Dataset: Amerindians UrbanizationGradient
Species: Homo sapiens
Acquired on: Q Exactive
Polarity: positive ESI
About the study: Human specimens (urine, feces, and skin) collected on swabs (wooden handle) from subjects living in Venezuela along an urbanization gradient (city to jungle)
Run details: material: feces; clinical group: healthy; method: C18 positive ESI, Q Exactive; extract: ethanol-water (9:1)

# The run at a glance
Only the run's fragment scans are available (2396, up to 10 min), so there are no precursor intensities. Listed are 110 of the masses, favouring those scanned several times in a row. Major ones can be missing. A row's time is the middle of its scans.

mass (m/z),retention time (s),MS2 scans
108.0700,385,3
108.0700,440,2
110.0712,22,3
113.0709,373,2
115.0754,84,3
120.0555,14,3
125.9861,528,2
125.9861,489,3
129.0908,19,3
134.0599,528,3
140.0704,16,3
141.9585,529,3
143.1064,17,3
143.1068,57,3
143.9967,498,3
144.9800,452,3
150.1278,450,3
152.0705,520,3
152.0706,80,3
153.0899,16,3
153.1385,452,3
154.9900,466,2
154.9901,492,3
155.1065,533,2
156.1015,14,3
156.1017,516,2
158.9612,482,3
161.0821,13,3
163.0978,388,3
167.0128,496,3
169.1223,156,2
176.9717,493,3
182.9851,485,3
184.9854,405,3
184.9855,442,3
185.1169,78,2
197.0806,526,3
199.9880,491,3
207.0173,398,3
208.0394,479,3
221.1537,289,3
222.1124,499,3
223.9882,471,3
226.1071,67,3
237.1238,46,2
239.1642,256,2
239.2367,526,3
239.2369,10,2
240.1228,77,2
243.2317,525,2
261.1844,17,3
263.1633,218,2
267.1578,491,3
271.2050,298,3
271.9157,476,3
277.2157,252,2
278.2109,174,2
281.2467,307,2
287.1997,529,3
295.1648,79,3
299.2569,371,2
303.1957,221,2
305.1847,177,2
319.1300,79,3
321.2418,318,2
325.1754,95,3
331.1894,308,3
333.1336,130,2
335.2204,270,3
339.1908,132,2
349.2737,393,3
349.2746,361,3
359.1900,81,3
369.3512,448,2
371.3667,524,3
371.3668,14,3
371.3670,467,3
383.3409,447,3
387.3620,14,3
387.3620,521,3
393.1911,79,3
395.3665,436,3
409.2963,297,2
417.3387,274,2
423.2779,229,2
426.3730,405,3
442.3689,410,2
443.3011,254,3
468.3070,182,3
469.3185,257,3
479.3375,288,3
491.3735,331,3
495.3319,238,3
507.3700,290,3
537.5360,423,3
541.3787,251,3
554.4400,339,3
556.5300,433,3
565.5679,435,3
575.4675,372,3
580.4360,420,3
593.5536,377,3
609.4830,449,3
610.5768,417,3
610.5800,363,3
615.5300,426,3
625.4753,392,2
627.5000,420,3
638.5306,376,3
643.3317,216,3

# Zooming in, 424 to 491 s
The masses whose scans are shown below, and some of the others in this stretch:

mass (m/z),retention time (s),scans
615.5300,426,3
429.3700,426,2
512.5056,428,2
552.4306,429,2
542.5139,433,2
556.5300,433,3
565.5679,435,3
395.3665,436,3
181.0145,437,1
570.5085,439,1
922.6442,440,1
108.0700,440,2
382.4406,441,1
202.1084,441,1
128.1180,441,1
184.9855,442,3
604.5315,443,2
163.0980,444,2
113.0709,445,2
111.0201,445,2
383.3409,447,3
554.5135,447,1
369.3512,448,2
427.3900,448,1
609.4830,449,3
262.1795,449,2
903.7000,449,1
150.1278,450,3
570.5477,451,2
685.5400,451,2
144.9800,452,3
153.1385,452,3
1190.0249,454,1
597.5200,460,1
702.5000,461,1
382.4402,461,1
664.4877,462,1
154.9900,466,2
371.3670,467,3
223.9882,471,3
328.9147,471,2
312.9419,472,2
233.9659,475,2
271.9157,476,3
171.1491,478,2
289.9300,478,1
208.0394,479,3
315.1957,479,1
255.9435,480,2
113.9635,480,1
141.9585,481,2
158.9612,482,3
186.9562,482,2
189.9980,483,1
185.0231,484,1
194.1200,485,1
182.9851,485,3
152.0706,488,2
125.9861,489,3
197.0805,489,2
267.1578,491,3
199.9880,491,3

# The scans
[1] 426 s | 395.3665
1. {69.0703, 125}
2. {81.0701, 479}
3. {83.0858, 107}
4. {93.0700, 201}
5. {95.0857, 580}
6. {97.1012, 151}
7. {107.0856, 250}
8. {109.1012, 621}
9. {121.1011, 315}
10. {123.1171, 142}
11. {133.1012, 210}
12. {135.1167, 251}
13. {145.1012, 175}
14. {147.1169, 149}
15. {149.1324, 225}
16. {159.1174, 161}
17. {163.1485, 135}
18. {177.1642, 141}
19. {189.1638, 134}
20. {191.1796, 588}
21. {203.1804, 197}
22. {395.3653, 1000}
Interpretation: Ion formula C29H47+; adduct and structure open. Estimated probability 0.99. Class: Steroids and steroid derivatives.
Annotated peaks: 69.0703: C5H9+; 81.0701: C6H9+; 83.0858: C6H11+; 93.0700: C7H9+; 95.0857: C7H11+; 97.1012: C7H13+; 107.0856: C8H11+; 109.1012: C8H13+; 123.1171: C9H15+; 133.1012: C10H13+; 135.1167: C10H15+; 145.1012: C11H13+; 147.1169: C11H15+; 149.1324: C11H17+; 159.1174: C12H15+; 163.1485: C12H19+; 177.1642: C13H21+; 189.1638: C14H21+; 191.1796: C14H23+; 203.1804: C15H23+; 395.3653: C29H47+ precursor

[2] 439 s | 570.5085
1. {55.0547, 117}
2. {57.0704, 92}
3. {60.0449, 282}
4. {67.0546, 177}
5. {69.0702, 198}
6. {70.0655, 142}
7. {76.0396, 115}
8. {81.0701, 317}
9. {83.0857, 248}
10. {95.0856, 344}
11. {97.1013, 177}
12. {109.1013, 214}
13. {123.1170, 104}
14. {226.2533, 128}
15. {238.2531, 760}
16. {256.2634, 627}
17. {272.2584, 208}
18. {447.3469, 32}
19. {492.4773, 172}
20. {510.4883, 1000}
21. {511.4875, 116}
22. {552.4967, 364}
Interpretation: Ion C34H68NO5+, likely [M+H]+ of C34H67NO5; structure open. Estimated probability 0.99.
Annotated peaks: 55.0547: C4H7+; 57.0704: C4H9+; 60.0449: C2H6NO+; 67.0546: C5H7+; 69.0702: C5H9+; 70.0655: C4H8N+; 76.0396: C2H6NO2+; 81.0701: C6H9+; 83.0857: C6H11+; 95.0856: C7H11+; 97.1013: C7H13+; 109.1013: C8H13+; 123.1170: C9H15+; 226.2533: C15H32N+; 238.2531: C16H32N+; 256.2634: C16H34NO+; 272.2584: C16H34NO2+; 492.4773: C32H62NO2+ (C2H6O3 lost); 510.4883: C32H64NO3+ (C2H4O2 lost); 552.4967: C34H66NO4+ (H2O lost)

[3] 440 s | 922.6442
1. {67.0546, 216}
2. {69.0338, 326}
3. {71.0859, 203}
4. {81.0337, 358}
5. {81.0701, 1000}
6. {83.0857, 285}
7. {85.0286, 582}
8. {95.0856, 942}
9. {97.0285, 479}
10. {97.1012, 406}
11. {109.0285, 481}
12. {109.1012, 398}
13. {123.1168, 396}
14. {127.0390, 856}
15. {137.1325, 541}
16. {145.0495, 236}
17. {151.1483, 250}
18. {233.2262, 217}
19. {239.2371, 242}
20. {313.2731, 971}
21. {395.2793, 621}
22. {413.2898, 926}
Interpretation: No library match. No formula scored well. Low-mass fragments fit 151.1483 C11H19+, 137.1325 C10H17+, 123.1168 C9H15+, 109.1012 C8H13+, 97.1012 C7H13+, 95.0856 C7H11+, 85.0286 C4H5O2+, 83.0857 C6H11+, 81.0701 C6H9+, 71.0859 C5H11+, 67.0546 C5H7+.

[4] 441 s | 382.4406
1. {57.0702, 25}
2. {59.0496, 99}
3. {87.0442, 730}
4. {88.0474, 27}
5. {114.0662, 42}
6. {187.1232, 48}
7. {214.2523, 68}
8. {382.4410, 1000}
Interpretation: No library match. No formula scored well. Low-mass fragments fit 87.0442 C4H7O2+, 59.0496 C3H7O+.

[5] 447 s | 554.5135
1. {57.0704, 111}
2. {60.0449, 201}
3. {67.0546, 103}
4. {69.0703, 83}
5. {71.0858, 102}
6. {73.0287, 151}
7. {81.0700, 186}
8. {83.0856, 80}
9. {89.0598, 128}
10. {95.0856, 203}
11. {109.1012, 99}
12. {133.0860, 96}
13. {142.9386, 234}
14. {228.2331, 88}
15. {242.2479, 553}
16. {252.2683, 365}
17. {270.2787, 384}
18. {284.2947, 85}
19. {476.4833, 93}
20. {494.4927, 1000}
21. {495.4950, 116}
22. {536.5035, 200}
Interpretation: Ion C34H68NO4+, likely [M+H]+ of C34H67NO4; structure open. Estimated probability 0.82.
Annotated peaks: 57.0704: C4H9+; 60.0449: C2H6NO+; 67.0546: C5H7+; 69.0703: C5H9+; 71.0858: C5H11+; 73.0287: C3H5O2+; 81.0700: C6H9+; 83.0856: C6H11+; 95.0856: C7H11+; 109.1012: C8H13+; 228.2331: C14H30NO+; 242.2479: C15H32NO+; 252.2683: C17H34N+; 270.2787: C17H36NO+; 284.2947: C18H38NO+; 476.4833: C32H62NO+ (C2H6O3 lost); 494.4927: C32H64NO2+ (C2H4O2 lost); 536.5035: C34H66NO3+ (H2O lost)

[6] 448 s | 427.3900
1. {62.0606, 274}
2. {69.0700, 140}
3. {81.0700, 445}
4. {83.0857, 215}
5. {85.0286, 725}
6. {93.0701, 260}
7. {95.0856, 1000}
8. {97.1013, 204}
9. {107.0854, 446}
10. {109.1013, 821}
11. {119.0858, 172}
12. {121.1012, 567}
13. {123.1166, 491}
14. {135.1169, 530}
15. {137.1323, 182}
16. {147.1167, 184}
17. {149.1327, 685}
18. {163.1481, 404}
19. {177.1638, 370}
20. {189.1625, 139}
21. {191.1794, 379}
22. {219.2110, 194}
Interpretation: Ion C30H51O+, likely [M+H]+ of C30H50O; structure open. Estimated probability 0.93. Class: Prenol lipids.
Annotated peaks: 69.0700: C5H9+; 81.0700: C6H9+; 83.0857: C6H11+; 93.0701: C7H9+; 95.0856: C7H11+; 97.1013: C7H13+; 107.0854: C8H11+; 109.1013: C8H13+; 119.0858: C9H11+; 123.1166: C9H15+; 135.1169: C10H15+; 137.1323: C10H17+; 147.1167: C11H15+; 149.1327: C11H17+; 163.1481: C12H19+; 177.1638: C13H21+; 189.1625: C14H21+; 191.1794: C14H23+; 219.2110: C16H27+
Ranked candidates for C30H50O [M+H]+: Friedelin, CC1C(=O)CCC2C1(C)CCC1C2(C)CCC2(C)C3CC(C)(C)CCC3(C)CCC12C, p=0.42; Germanicol, CC1(C)C=C2C3CCC4C5(C)CCC(O)C(C)(C)C5CCC4(C)C3(C)CCC2(C)CC1, p=0.08; CC1C(=O)CCC2C1(C)CCC1(C)C3(C)CCC4(C)CCC(C)(C)CC4C3CCC21C, p=0.05; CC1CC(C)(C)CC2C1CCC1(C)C3CCC4(C)C(C)C(=O)CCC4C3(C)CCC21C, p=0.03; something else, p=0.42

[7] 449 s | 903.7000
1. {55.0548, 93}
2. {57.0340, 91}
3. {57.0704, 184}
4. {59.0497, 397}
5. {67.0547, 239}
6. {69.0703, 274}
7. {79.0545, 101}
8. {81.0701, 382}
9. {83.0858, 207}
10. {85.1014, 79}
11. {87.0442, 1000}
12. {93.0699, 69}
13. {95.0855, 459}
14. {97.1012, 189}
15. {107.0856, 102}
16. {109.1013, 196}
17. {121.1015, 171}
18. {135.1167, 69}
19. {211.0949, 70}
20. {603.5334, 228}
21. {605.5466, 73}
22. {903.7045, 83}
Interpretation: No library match. No formula scored well. Low-mass fragments fit 135.1167 C10H15+, 109.1013 C8H13+, 107.0856 C8H11+, 97.1012 C7H13+, 95.0855 C7H11+, 93.0699 C7H9+, 87.0442 C4H7O2+, 85.1014 C6H13+, 83.0858 C6H11+, 81.0701 C6H9+, 79.0545 C6H7+, 69.0703 C5H9+, 67.0547 C5H7+, 59.0497 C3H7O+, 57.0704 C4H9+, 57.0340 C3H5O+, 55.0548 C4H7+.

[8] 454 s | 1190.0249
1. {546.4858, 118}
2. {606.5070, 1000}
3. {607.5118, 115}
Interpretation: Ion formula C70H138N2NaO10+; adduct and structure open. Another ion of the same compound would help confirm this. Some main peaks are unassigned, so the spectrum may be mixed.

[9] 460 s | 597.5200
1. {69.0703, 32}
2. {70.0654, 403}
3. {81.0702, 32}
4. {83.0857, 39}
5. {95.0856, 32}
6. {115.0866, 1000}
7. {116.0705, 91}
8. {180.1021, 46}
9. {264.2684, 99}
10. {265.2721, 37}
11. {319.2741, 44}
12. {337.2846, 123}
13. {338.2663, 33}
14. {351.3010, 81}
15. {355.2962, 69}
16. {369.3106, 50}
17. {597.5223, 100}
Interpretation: Ion C35H69N2O5+, likely [M+H]+ of C35H68N2O5; structure open. Estimated probability 0.98. Class: Carboxylic acids and derivatives.
Annotated peaks: 70.0654: C4H8N+; 115.0866: C5H11N2O+; 116.0705: C5H10NO2+; 180.1021: C10H14NO2+; 264.2684: C18H34N+; 319.2741: C20H35N2O+; 337.2846: C20H37N2O2+; 351.3010: C21H39N2O2+; 355.2962: C20H39N2O3+; 369.3106: C21H41N2O3+; 597.5223: C35H69N2O5+ precursor
Ranked candidates for C35H68N2O5 [M+H]+: CCCCCCCCCCCCC(CC(=O)NC(CCCN)C(=O)O)OC(=O)CCCCCCCCCCCC(C)C (in silico), p=0.10; CC(C)CCCCCCCCCCCC(=O)OC(CCCCCCCCCC(C)C)CC(=O)NC(CCCN)C(=O)O (in silico), p=0.05; CCCCCCCCCCCCCCC(=O)OC(CCCCCCC)CCCCCCC(=O)NC(CCCN)C(=O)O, p=0.03; 5-amino-2-(9-undecanoyloxynonadecanoylamino)pentanoic acid, CCCCCCCCCCC(=O)OC(CCCCCCCCCC)CCCCCCCC(=O)NC(CCCN)C(=O)O, p=0.03; something else, p=0.79

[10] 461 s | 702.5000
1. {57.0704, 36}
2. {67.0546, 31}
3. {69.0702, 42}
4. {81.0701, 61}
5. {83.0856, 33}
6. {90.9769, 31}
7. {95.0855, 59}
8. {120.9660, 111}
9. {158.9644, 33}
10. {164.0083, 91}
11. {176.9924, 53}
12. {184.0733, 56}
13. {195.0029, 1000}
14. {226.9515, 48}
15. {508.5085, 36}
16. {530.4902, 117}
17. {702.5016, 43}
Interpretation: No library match. No formula scored well. Low-mass fragments fit 95.0855 C7H11+, 81.0701 C6H9+.

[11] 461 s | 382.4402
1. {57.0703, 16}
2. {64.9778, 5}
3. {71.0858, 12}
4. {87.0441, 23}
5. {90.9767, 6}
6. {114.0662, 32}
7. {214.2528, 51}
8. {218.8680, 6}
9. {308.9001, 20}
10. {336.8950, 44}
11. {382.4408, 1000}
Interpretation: Ion formula C26H56N+; adduct and structure open.

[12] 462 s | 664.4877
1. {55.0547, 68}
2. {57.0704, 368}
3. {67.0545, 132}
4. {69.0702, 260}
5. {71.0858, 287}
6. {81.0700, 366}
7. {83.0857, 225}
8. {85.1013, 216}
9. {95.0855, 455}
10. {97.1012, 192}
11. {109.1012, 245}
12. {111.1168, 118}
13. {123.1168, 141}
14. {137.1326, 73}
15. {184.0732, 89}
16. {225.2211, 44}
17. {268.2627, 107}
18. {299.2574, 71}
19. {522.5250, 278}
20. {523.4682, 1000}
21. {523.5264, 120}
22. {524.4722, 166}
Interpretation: Ion formula C35H71NO8P+; adduct and structure open. Estimated probability 1.00. Class: Glycerophospholipids.
Annotated peaks: 55.0547: C4H7+; 57.0704: C4H9+; 67.0545: C5H7+; 69.0702: C5H9+; 71.0858: C5H11+; 81.0700: C6H9+; 83.0857: C6H11+; 85.1013: C6H13+; 95.0855: C7H11+; 97.1012: C7H13+; 109.1012: C8H13+; 111.1168: C8H15+; 123.1168: C9H15+; 137.1326: C10H17+; 184.0732: C5H15NO4P+; 225.2211: C15H29O+; 268.2627: C17H34NO+; 299.2574: C18H35O3+; 522.5250: C34H68NO2+; 523.4682: C33H63O4+

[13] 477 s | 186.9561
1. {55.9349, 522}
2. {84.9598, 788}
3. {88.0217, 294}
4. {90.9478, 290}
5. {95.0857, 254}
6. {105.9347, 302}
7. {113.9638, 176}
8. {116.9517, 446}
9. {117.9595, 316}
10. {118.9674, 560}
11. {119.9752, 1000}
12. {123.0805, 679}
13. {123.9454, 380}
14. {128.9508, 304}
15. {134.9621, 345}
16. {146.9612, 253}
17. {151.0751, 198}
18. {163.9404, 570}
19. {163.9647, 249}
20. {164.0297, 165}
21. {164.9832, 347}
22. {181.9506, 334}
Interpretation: Likely inorganic or metal-containing ion. Estimated probability 0.80.

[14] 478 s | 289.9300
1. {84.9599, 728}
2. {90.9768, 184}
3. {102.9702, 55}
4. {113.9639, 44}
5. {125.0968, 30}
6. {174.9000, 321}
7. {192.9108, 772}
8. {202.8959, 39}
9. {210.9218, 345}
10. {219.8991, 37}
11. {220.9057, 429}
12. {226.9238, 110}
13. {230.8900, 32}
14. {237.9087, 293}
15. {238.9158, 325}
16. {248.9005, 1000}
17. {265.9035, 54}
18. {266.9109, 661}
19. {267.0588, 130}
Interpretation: Likely inorganic or metal-containing ion. Estimated probability 0.80.

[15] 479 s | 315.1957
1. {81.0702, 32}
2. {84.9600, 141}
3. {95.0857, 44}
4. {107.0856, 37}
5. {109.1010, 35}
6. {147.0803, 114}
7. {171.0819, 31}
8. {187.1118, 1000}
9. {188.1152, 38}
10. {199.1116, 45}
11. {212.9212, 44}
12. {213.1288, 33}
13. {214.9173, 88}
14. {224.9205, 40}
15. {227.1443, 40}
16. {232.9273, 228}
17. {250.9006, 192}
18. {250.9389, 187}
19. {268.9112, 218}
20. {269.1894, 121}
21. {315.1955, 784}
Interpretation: [M+H]+ of C20H26O3; a weak lead is CC(C)c1ccc2c(c1)C(=O)CC1C(C)(C(=O)O)CCCC21C or something close to it. Estimated probability 0.59.
Annotated peaks: 95.0857: C7H11+; 147.0803: C10H11O+; 187.1118: C13H15O+; 199.1116: C14H15O+; 269.1894: C19H25O+ (CH2O2 lost); 315.1955: C20H27O3+ precursor
Ranked candidates for C20H26O3 [M+H]+: CC(C)c1ccc2c(c1)C(=O)CC1C(C)(C(=O)O)CCCC21C, p=0.45; something else, p=0.55

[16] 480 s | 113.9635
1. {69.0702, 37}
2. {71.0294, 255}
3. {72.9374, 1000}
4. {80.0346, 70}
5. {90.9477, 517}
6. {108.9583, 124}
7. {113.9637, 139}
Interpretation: Probably not a sample metabolite as such: iron adduct ion, FeC2H4NO+. Estimated probability 0.97.

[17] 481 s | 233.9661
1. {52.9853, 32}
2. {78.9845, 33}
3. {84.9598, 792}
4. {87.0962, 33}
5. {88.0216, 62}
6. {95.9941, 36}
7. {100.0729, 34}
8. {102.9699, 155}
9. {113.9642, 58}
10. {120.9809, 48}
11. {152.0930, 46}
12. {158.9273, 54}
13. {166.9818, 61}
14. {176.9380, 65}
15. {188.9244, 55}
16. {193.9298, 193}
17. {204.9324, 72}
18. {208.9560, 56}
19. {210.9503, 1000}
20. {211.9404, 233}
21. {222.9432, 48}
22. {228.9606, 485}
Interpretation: Likely inorganic or metal-containing ion. Estimated probability 0.80.

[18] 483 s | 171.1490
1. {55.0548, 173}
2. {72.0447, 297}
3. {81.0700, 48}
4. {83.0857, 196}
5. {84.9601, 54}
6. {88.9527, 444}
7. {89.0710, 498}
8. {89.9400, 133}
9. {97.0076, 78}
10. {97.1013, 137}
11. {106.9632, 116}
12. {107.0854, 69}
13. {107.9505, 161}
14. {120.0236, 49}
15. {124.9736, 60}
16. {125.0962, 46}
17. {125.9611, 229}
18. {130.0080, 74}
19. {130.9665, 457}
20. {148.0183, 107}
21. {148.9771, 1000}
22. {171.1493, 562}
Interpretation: Ion C9H19N2O+, likely [M+H]+ of C9H18N2O; structure open. Some main peaks are unassigned, so the spectrum may be mixed.

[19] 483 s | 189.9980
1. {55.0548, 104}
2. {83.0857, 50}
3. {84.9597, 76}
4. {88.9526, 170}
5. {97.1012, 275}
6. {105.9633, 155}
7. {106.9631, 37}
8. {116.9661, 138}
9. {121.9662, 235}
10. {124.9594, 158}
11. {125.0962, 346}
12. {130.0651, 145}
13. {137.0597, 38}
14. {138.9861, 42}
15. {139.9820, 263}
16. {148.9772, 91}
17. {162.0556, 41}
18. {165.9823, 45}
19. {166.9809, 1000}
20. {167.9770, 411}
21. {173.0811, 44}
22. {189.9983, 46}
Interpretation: Likely inorganic or metal-containing ion. Estimated probability 0.80.

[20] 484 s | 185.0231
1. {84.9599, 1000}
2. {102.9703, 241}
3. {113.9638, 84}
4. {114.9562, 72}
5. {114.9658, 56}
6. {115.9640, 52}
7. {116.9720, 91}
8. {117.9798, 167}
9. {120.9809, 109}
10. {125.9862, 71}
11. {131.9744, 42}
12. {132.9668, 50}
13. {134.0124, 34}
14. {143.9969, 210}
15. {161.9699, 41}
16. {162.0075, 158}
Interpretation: Likely inorganic or metal-containing ion. Estimated probability 0.80.

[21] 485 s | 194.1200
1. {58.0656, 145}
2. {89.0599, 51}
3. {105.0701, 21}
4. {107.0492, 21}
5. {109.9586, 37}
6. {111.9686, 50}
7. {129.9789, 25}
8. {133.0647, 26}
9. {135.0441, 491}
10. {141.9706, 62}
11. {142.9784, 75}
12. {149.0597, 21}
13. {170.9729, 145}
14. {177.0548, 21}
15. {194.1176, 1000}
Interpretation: Ion C11H16NO2+, likely [M+H]+ of C11H15NO2; structure open. Estimated probability 0.80.
Annotated peaks: 58.0656: C3H8N+; 105.0701: C8H9+ (C3H7NO2 lost); 107.0492: C7H7O+ (C4H9NO lost); 133.0647: C9H9O+ (C2H7NO lost); 135.0441: C8H7O2+ (C3H9N lost); 149.0597: C9H9O2+ (C2H7N lost); 194.1176: C11H16NO2+ precursor
Ranked candidates for C11H15NO2 [M+H]+: Butyl 4-aminobenzoate, CCCCOC(=O)c1ccc(N)cc1, p=0.20; pentyl pyridine-4-carboxylate, CCCCCOC(=O)c1ccncc1, p=0.04; something else, p=0.76

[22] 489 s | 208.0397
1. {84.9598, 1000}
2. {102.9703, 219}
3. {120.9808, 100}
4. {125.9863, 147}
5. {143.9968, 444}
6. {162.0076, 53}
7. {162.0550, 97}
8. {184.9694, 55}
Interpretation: Probably not a sample metabolite as such: calcium adduct ion, CaC7H10N3O2+. Estimated probability 0.80.

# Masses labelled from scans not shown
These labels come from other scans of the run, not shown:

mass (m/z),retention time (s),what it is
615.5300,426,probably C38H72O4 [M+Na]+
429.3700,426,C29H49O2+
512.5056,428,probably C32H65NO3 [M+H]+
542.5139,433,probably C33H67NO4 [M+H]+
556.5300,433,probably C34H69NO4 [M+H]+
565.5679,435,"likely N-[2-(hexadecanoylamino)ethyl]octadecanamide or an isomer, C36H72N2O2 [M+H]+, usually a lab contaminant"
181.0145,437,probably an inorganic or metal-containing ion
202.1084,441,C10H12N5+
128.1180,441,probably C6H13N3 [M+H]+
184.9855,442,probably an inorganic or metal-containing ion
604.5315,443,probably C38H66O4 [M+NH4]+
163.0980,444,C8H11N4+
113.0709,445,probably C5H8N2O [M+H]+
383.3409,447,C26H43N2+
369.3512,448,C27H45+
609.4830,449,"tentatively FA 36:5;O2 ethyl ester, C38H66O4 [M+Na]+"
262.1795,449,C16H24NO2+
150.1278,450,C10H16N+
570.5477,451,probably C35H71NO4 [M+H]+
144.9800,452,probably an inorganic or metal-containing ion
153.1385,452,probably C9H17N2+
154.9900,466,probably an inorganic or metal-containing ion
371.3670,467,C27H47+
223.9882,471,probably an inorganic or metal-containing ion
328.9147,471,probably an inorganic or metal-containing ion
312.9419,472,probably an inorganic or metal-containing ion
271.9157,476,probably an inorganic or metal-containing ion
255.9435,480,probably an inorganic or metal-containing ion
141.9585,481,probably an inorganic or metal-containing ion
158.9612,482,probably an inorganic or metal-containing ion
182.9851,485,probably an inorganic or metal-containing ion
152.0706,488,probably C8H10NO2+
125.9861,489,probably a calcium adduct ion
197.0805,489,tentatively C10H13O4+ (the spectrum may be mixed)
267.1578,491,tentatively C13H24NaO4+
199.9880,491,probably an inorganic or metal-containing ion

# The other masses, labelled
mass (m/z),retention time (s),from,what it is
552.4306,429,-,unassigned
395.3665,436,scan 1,C29H47+
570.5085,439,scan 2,probably C34H67NO5 [M+H]+
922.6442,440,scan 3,unassigned
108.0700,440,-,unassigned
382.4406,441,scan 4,unassigned
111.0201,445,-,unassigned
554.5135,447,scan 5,probably C34H67NO4 [M+H]+
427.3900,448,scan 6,probably C30H50O [M+H]+
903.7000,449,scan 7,unassigned
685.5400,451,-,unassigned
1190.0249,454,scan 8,probably C70H138N2NaO10+ (the spectrum may be mixed)
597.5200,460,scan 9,probably C35H68N2O5 [M+H]+
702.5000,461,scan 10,unassigned
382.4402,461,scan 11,probably C26H56N+
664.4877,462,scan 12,C35H71NO8P+
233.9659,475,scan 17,probably an inorganic or metal-containing ion
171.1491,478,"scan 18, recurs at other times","probably C9H18N2O [M+H]+ (the spectrum may be mixed) (perhaps background, or a peak's tail)"
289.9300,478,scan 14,probably an inorganic or metal-containing ion
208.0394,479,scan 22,probably a calcium adduct ion
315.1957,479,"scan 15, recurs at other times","tentatively CC(C)c1ccc2c(c1)C(=O)CC1C(C)(C(=O)O)CCCC21C or an isomer, C20H26O3 [M+H]+ (perhaps background, or a peak's tail)"
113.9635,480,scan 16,probably an iron adduct ion
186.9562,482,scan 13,probably an inorganic or metal-containing ion
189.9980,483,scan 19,probably an inorganic or metal-containing ion
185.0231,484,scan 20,probably an inorganic or metal-containing ion
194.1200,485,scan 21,probably C11H15NO2 [M+H]+